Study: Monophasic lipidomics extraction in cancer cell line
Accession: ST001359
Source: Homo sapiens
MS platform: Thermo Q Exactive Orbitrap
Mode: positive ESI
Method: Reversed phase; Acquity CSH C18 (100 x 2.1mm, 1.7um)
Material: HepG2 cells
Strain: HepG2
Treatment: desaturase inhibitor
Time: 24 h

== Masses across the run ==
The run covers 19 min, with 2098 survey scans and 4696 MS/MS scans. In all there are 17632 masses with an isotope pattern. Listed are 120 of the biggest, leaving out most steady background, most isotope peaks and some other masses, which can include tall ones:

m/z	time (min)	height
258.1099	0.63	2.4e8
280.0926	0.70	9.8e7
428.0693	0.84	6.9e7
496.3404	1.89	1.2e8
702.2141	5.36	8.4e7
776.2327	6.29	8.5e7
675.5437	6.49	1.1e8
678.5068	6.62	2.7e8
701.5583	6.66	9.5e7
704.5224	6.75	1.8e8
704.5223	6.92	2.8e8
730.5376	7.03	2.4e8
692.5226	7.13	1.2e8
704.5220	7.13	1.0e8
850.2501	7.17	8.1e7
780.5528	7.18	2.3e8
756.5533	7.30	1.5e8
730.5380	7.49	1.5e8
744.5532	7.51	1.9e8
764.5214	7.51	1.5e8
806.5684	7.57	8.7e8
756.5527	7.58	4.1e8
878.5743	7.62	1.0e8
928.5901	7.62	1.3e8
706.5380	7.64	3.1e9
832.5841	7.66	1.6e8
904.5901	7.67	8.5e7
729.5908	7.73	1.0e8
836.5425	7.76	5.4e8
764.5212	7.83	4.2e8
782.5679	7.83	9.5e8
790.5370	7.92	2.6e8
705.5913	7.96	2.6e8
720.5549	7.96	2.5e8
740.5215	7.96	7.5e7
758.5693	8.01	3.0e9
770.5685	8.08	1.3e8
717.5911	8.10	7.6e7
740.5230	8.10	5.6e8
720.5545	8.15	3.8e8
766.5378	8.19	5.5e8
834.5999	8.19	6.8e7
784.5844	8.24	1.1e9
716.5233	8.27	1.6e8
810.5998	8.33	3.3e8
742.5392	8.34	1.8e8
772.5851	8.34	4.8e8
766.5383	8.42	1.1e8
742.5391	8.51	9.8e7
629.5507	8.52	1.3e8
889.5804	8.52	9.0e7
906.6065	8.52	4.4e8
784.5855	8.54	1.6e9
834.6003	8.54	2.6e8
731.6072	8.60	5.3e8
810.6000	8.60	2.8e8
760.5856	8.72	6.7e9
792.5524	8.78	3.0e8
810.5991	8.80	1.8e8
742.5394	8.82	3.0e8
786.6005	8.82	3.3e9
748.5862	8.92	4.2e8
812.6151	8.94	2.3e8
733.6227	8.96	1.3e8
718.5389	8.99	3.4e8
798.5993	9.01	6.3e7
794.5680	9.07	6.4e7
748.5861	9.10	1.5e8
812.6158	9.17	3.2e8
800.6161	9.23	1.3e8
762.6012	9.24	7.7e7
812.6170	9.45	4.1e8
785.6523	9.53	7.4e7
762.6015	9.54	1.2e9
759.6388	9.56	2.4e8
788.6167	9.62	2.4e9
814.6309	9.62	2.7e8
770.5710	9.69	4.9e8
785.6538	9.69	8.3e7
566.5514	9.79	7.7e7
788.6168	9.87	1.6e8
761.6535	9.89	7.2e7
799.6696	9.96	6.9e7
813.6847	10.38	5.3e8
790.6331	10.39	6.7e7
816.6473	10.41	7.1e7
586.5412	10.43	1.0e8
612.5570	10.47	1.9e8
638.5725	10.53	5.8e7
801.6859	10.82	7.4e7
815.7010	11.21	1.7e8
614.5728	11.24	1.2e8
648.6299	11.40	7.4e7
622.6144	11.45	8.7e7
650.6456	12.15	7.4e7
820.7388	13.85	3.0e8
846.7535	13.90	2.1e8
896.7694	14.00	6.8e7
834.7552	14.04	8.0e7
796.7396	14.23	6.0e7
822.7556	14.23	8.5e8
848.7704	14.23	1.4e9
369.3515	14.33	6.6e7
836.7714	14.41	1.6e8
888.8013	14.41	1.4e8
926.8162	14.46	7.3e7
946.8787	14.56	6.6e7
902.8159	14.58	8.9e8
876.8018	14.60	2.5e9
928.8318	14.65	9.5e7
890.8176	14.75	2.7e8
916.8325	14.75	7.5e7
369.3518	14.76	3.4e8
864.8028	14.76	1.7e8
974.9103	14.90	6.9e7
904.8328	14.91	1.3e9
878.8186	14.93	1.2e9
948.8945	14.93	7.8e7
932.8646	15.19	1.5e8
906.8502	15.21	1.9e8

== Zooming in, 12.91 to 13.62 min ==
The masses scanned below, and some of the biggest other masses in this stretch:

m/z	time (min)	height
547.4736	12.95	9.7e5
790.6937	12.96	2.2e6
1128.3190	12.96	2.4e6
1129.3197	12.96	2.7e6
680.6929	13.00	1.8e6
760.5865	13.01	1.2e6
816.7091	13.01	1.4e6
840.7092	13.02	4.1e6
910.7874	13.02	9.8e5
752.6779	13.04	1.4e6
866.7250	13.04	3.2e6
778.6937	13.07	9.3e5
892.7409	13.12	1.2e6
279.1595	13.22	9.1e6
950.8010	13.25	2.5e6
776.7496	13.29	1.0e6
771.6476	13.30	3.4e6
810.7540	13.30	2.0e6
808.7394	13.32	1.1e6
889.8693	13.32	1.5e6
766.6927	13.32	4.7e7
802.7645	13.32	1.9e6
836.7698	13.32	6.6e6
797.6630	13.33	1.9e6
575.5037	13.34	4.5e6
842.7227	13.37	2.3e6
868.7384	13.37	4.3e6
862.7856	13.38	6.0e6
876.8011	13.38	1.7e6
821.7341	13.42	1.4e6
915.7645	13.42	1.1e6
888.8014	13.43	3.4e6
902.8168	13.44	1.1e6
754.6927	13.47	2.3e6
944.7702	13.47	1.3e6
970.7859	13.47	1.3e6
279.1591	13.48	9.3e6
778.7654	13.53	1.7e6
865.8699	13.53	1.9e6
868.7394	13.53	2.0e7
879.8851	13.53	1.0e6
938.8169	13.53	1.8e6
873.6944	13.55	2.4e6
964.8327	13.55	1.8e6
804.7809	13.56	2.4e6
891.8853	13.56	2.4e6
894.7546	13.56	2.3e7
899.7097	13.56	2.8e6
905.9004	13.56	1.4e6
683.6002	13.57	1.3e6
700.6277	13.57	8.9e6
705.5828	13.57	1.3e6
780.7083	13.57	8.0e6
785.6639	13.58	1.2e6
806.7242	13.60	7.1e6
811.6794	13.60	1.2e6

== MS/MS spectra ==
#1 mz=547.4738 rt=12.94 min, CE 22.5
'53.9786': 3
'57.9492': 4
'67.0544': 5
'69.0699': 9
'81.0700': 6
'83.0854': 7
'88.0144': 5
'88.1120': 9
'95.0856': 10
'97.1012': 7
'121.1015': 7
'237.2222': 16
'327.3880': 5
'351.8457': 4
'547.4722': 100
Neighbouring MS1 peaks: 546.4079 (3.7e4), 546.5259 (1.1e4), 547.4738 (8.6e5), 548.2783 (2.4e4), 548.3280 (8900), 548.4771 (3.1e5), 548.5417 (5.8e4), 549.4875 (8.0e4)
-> Best ion formula, uncertain: C35H63O4+.
Annotated peaks:
- 67.0544 C5H7+
- 69.0699 C5H9+
- 81.0700 C6H9+
- 83.0854 C6H11+
- 95.0856 C7H11+
- 97.1012 C7H13+
- 121.1015 C9H13+
- 237.2222 C16H29O+
- 547.4722 C35H63O4+ (precursor)

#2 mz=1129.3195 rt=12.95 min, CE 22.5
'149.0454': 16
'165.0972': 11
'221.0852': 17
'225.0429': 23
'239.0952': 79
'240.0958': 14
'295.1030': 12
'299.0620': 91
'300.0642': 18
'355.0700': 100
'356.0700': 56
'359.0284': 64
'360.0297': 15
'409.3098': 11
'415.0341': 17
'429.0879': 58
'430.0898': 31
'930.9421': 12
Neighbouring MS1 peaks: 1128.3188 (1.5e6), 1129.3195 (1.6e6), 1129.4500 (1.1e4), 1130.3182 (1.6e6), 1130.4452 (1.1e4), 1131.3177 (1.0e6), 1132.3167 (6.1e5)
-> Reads as siloxane background ion.

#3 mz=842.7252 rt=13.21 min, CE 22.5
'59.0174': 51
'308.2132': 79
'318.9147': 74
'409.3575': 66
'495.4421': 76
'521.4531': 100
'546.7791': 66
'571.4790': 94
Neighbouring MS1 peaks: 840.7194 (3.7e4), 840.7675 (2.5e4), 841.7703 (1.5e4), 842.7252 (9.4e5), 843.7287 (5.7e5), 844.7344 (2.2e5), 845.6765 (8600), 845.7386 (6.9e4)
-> Best ion formula, uncertain: C53H96NO6+. Likely class: Glycerolipids.
Annotated peaks:
- 308.2132 C22H28O+•
- 495.4421 C31H59O4+

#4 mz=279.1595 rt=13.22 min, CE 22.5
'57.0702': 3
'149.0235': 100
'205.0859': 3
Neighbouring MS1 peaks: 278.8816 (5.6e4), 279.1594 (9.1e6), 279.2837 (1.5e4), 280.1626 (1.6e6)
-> Likely formula C16H22O4 ([M+H]+, ion C16H23O4+). Likely class: Benzene and substituted derivatives.
Candidates for C16H22O4 [M+H]+, with the chance of each:
- Dibutyl phthalate, CCCCOC(=O)c1ccccc1C(=O)OCCCC (44%)
- Diisobutyl phthalate, CC(C)COC(=O)c1ccccc1C(=O)OCC(C)C (7%)
- Butyl isobutyl phthalate, CCCCOC(=O)c1ccccc1C(=O)OCC(C)C (6%)
- Octyl hydrogen phthalate, CCCCCCCCOC(=O)c1ccccc1C(=O)O (4%)
- not listed (39%)
Annotated peaks:
- 149.0235 C8H5O3+ (loss of C8H18O)

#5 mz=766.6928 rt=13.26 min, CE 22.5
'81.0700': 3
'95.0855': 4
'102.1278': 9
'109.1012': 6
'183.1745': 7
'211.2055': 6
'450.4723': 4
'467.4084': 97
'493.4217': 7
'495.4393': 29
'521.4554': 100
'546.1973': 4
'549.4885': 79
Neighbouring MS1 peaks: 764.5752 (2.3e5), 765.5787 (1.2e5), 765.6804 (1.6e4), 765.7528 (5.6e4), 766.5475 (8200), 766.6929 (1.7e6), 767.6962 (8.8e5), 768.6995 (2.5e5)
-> Lipid: TG 44:1 (C47H88O6, [M+NH4]+). Sum composition; the individual chains are not resolved.
Annotated peaks:
- 102.1278 C6H16N+
- 109.1012 C8H13+
- 183.1745 C12H23O+
- 211.2055 C14H27O+
- 467.4084 C29H55O4+
- 495.4393 C31H59O4+
- 521.4554 C33H61O4+
- 549.4885 C35H65O4+

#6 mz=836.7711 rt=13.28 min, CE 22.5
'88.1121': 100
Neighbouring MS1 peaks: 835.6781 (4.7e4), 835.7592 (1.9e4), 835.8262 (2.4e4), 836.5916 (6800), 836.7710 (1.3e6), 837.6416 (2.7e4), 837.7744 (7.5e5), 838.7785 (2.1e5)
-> Best ion formula, uncertain: C52H102NO6+.

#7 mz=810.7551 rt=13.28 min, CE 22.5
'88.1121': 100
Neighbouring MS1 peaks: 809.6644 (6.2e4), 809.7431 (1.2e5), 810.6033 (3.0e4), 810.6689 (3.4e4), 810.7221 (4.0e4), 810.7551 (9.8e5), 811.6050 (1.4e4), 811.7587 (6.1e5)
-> Best ion formula, uncertain: C50H100NO6+. Likely class: Glycerolipids.

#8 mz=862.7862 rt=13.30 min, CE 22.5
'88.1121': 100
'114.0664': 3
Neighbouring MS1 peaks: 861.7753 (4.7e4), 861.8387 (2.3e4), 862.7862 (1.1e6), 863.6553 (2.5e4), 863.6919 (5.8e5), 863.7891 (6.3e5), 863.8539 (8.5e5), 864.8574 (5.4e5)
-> Best ion formula, uncertain: C54H104NO6+.

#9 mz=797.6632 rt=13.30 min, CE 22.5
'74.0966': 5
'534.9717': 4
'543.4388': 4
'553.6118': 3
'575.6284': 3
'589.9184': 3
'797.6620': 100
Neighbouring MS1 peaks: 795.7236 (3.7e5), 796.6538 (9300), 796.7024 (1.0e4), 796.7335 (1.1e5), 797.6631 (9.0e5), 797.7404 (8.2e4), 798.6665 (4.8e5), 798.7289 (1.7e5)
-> Best ion formula, uncertain: C49H90NaO6+. This scan alone may not settle the call.

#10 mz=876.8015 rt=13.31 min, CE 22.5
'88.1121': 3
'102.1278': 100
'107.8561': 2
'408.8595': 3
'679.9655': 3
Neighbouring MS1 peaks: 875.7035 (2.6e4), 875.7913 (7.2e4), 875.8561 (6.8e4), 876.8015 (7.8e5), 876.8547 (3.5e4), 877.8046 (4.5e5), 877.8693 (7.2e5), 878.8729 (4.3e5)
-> Best ion formula, uncertain: C55H106NO6+.

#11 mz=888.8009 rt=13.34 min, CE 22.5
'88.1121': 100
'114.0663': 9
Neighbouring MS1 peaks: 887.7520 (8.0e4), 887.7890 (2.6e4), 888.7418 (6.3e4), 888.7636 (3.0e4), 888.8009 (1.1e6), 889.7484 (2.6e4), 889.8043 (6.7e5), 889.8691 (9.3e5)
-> Best ion formula, uncertain: C56H106NO6+.

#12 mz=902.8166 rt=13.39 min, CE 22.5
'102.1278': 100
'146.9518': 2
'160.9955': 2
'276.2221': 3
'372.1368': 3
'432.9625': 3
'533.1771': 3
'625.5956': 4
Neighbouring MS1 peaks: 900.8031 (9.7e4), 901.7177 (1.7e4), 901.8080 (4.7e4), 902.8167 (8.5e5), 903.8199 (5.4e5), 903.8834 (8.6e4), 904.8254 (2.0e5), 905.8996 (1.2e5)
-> The ion is C57H108NO6+. Likely class: Glycerolipids.
Annotated peaks:
- 625.5956 C43H77O2+

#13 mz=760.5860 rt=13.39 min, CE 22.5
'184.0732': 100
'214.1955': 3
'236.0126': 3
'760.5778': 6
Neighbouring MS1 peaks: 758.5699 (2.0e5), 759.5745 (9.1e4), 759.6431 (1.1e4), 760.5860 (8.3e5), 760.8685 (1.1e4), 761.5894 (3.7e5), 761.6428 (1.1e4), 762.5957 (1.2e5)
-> Likely formula C42H82NO8P ([M+H]+, ion C42H83NO8P+). Likely class: Glycerophospholipids.
Annotated peaks:
- 184.0732 C5H15NO4P+
- 760.5778 C42H83NO8P+ (precursor)

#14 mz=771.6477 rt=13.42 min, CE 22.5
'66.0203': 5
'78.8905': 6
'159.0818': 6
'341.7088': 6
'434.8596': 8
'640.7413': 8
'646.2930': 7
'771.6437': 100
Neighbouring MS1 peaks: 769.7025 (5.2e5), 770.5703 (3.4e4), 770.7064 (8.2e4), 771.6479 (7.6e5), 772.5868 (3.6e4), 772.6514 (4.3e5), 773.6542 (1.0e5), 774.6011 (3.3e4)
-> Comes out with scan 5, and the two masses fit one molecule, C47H88O6, as [M+NH4]+ there and [M+Na]+ here. The ion is then C47H88NaO6+.

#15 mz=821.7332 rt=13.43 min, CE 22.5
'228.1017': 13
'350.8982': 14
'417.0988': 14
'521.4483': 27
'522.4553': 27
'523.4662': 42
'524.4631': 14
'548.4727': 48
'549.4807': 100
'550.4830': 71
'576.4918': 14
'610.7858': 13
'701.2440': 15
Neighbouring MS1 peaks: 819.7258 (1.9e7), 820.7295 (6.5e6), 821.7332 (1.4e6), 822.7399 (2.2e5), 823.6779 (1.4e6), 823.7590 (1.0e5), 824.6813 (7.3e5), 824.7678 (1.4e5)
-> The ion is C50H97N2O6+. Another ion of the same compound would help confirm this.
Annotated peaks:
- 228.1017 C14H14NO2+
- 549.4807 C30H65N2O6+
- 550.4830 C34H64NO4+

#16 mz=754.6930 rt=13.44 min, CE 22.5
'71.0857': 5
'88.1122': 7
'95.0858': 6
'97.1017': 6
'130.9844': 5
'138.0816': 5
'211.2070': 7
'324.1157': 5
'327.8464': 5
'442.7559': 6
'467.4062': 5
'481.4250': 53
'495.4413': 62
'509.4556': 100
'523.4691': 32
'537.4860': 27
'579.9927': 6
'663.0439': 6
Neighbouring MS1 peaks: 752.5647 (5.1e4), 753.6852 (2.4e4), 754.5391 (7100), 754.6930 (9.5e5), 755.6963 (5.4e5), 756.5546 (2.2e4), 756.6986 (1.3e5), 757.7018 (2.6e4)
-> [M+NH4]+ of TG 43:0, C46H88O6 (rule-based lipid annotation). Only the total of carbons and double bonds is known.
Annotated peaks:
- 71.0857 C5H11+
- 88.1122 C5H14N+
- 95.0858 C7H11+
- 97.1017 C7H13+
- 211.2070 C14H27O+
- 481.4250 C30H57O4+
- 495.4413 C31H59O4+
- 509.4556 C32H61O4+
- 523.4691 C33H63O4+
- 537.4860 C34H65O4+

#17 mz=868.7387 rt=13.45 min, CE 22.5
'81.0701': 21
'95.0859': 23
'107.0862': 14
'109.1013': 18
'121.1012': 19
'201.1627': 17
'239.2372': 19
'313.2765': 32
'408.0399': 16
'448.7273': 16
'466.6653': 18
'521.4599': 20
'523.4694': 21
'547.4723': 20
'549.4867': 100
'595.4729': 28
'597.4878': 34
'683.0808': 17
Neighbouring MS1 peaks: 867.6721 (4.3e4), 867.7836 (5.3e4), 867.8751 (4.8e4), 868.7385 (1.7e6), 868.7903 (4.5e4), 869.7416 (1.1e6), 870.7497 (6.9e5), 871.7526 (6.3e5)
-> The ion is C55H98NO6+. Likely class: Glycerolipids.
Annotated peaks:
- 81.0701 C6H9+
- 95.0859 C7H11+
- 107.0862 C8H11+
- 109.1013 C8H13+
- 121.1012 C9H13+
- 201.1627 C15H21+
- 239.2372 C16H31O+
- 313.2765 C22H35N+•
- 521.4599 C36H59NO+•
- 523.4694 C33H63O4+
- 547.4723 C35H63O4+
- 549.4867 C35H65O4+
- 595.4729 C39H63O4+
- 597.4878 C39H65O4+

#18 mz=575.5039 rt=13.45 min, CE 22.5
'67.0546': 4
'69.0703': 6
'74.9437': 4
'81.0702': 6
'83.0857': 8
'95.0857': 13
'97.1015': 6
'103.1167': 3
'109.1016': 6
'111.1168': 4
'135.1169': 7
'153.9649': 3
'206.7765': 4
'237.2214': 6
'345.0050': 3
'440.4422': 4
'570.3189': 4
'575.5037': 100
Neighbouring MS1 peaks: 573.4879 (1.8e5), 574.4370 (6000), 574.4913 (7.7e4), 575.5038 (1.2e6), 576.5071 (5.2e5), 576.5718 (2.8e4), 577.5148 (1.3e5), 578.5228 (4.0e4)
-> Best ion formula, uncertain: C37H67O4+.
Annotated peaks:
- 67.0546 C5H7+
- 69.0703 C5H9+
- 81.0702 C6H9+
- 83.0857 C6H11+
- 95.0857 C7H11+
- 97.1015 C7H13+
- 109.1016 C8H13+
- 111.1168 C8H15+
- 135.1169 C10H15+
- 237.2214 C16H29O+
- 575.5037 C37H67O4+ (precursor)

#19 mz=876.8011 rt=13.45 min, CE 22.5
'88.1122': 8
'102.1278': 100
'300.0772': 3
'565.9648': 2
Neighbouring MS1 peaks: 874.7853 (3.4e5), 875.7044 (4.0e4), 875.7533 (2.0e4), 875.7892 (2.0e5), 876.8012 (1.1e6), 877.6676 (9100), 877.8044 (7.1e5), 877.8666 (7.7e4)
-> The ion is C55H106NO6+. Likely class: Glycerolipids.

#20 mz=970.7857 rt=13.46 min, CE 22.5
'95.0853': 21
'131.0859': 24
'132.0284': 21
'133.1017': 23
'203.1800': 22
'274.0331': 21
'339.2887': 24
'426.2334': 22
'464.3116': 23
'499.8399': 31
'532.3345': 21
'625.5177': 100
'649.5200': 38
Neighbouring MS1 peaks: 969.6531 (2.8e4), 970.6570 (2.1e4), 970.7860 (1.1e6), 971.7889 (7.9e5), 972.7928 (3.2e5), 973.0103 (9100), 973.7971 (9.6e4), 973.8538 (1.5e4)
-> The ion is C63H104NO6+. Likely class: Glycerolipids.
Annotated peaks:
- 95.0853 C7H11+
- 131.0859 C10H11+
- 133.1017 C10H13+
- 203.1800 C15H23+
- 274.0331 C13H8NO6+
- 339.2887 C21H39O3+
- 426.2334 C33H30+•
- 464.3116 C27H44O6+•
- 625.5177 C41H69O4+
- 649.5200 C43H69O4+

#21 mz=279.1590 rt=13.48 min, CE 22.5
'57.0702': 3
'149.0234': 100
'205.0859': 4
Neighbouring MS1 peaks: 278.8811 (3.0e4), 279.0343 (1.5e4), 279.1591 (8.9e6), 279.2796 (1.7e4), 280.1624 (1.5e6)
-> Likely formula C16H22O4 ([M+H]+, ion C16H23O4+). Likely class: Benzene and substituted derivatives.
Candidates for C16H22O4 [M+H]+, with the chance of each:
- Dibutyl phthalate, CCCCOC(=O)c1ccccc1C(=O)OCCCC (44%)
- Diisobutyl phthalate, CC(C)COC(=O)c1ccccc1C(=O)OCC(C)C (7%)
- Butyl isobutyl phthalate, CCCCOC(=O)c1ccccc1C(=O)OCC(C)C (6%)
- Octyl hydrogen phthalate, CCCCCCCCOC(=O)c1ccccc1C(=O)O (4%)
- not listed (39%)
Annotated peaks:
- 149.0234 C8H5O3+ (loss of C8H18O)

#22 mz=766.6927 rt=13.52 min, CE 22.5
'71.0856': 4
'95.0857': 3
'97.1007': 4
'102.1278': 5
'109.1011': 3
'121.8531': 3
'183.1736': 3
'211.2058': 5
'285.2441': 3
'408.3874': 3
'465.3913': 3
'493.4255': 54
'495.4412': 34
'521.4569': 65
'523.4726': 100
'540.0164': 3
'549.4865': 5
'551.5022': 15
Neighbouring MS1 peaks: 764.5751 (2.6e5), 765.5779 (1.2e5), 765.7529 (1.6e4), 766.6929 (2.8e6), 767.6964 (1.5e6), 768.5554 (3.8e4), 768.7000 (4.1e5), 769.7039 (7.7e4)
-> [M+NH4]+ of TG 44:1, C47H88O6 (rule-based lipid annotation).
Annotated peaks:
- 102.1278 C6H16N+
- 211.2058 C14H27O+
- 493.4255 C31H57O4+
- 495.4412 C31H59O4+
- 521.4569 C33H61O4+
- 523.4726 C33H63O4+
- 549.4865 C35H65O4+
- 551.5022 C35H67O4+

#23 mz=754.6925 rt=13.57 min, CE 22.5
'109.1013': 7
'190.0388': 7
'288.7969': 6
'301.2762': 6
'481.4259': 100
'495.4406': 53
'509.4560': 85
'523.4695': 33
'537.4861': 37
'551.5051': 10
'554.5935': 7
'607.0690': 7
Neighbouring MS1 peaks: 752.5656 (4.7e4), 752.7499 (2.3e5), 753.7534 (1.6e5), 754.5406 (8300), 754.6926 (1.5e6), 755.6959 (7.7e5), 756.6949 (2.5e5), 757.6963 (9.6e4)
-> triacylglycerol; TG 43:0; C46H88O6; [M+NH4]+.
Annotated peaks:
- 109.1013 C8H13+
- 481.4259 C30H57O4+
- 495.4406 C31H59O4+
- 509.4560 C32H61O4+
- 523.4695 C33H63O4+
- 537.4861 C34H65O4+
- 551.5051 C35H67O4+

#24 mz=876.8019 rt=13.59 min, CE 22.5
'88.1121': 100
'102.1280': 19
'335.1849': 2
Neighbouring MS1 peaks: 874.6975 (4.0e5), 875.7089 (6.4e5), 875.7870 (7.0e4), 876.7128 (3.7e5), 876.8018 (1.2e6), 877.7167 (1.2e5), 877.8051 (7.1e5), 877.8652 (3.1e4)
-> The ion is C55H106NO6+.

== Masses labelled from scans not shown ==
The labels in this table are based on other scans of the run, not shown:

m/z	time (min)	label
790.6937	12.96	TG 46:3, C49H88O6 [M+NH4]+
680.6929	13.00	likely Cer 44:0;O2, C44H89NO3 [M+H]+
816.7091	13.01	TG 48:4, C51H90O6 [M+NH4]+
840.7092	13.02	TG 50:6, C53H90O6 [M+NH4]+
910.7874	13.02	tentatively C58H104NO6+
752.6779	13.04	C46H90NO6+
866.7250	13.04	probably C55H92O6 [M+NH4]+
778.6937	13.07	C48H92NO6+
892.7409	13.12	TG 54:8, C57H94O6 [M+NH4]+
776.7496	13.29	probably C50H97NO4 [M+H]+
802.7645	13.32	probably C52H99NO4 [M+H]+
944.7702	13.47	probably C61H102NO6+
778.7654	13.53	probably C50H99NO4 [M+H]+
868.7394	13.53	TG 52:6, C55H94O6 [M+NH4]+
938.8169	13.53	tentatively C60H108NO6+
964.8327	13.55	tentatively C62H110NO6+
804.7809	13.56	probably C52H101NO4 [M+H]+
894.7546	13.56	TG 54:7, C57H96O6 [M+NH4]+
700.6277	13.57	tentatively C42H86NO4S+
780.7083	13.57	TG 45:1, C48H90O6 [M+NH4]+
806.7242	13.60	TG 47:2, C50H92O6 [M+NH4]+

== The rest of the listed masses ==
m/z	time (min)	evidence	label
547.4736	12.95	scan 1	tentatively C35H63O4+
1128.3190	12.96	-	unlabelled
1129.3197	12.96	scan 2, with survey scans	probably an isotope peak of 1128.3190
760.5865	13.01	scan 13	probably C42H82NO8P [M+H]+
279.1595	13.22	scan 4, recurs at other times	probably C16H22O4 [M+H]+ (perhaps background, or a peak's tail)
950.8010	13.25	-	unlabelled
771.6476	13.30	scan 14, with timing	probably [M+Na]+ of the molecule that gives 766.6927 (TG 44:1)
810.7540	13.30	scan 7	tentatively C50H100NO6+
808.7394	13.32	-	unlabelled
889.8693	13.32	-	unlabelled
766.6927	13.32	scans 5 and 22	TG 44:1, C47H88O6 [M+NH4]+
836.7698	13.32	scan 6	tentatively C52H102NO6+
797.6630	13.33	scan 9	tentatively C49H90NaO6+
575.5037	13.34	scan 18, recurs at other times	tentatively C37H67O4+ (perhaps background, or a peak's tail)
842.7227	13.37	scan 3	tentatively C53H96NO6+
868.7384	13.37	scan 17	C55H98NO6+
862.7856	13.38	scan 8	tentatively C54H104NO6+
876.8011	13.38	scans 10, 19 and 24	tentatively C55H106NO6+
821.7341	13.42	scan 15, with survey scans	probably an isotope peak of 818.7234, and not the ion that its scan alone suggests
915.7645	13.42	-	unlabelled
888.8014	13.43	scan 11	tentatively C56H106NO6+
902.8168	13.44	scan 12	C57H108NO6+
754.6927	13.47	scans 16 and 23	TG 43:0, C46H88O6 [M+NH4]+
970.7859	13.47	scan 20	C63H104NO6+
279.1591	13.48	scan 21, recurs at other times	probably C16H22O4 [M+H]+ (perhaps background, or a peak's tail)
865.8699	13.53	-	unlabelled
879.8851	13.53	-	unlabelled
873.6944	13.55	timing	probably [M+Na]+ of the molecule that gives 868.7394 (TG 52:6)
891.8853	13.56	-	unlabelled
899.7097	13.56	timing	probably [M+Na]+ of the molecule that gives 894.7546 (TG 54:7)
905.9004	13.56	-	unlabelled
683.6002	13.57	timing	probably [M+H]+ of the molecule that gives 700.6277 (tentatively C42H82O4S)
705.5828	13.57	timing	probably [M+Na]+ of the molecule that gives 700.6277 (tentatively C42H82O4S)
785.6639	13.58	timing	probably [M+Na]+ of the molecule that gives 780.7083 (TG 45:1)
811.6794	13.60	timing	probably [M+Na]+ of the molecule that gives 806.7242 (TG 47:2)

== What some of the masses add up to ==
- At 13.32 min, 2 masses probably come from one molecule, TG 44:1 (C47H88O6): 766.6927 [M+NH4]+ and 771.6476 [M+Na]+.
- At 13.53 min, 2 masses probably come from one molecule, TG 52:6 (C55H94O6): 868.7394 [M+NH4]+ and 873.6944 [M+Na]+.
- At 13.56 min, 2 masses probably come from one molecule, TG 54:7 (C57H96O6): 894.7546 [M+NH4]+ and 899.7097 [M+Na]+.
- At 13.57 min, 2 masses probably come from one molecule, TG 45:1 (C48H90O6): 780.7083 [M+NH4]+ and 785.6639 [M+Na]+.
- At 13.57 min, 3 masses probably come from one molecule, C42H82O4S: 700.6277 [M+NH4]+, 683.6002 [M+H]+ and 705.5828 [M+Na]+.
- At 13.60 min, 2 masses probably come from one molecule, TG 47:2 (C50H92O6): 806.7242 [M+NH4]+ and 811.6794 [M+Na]+.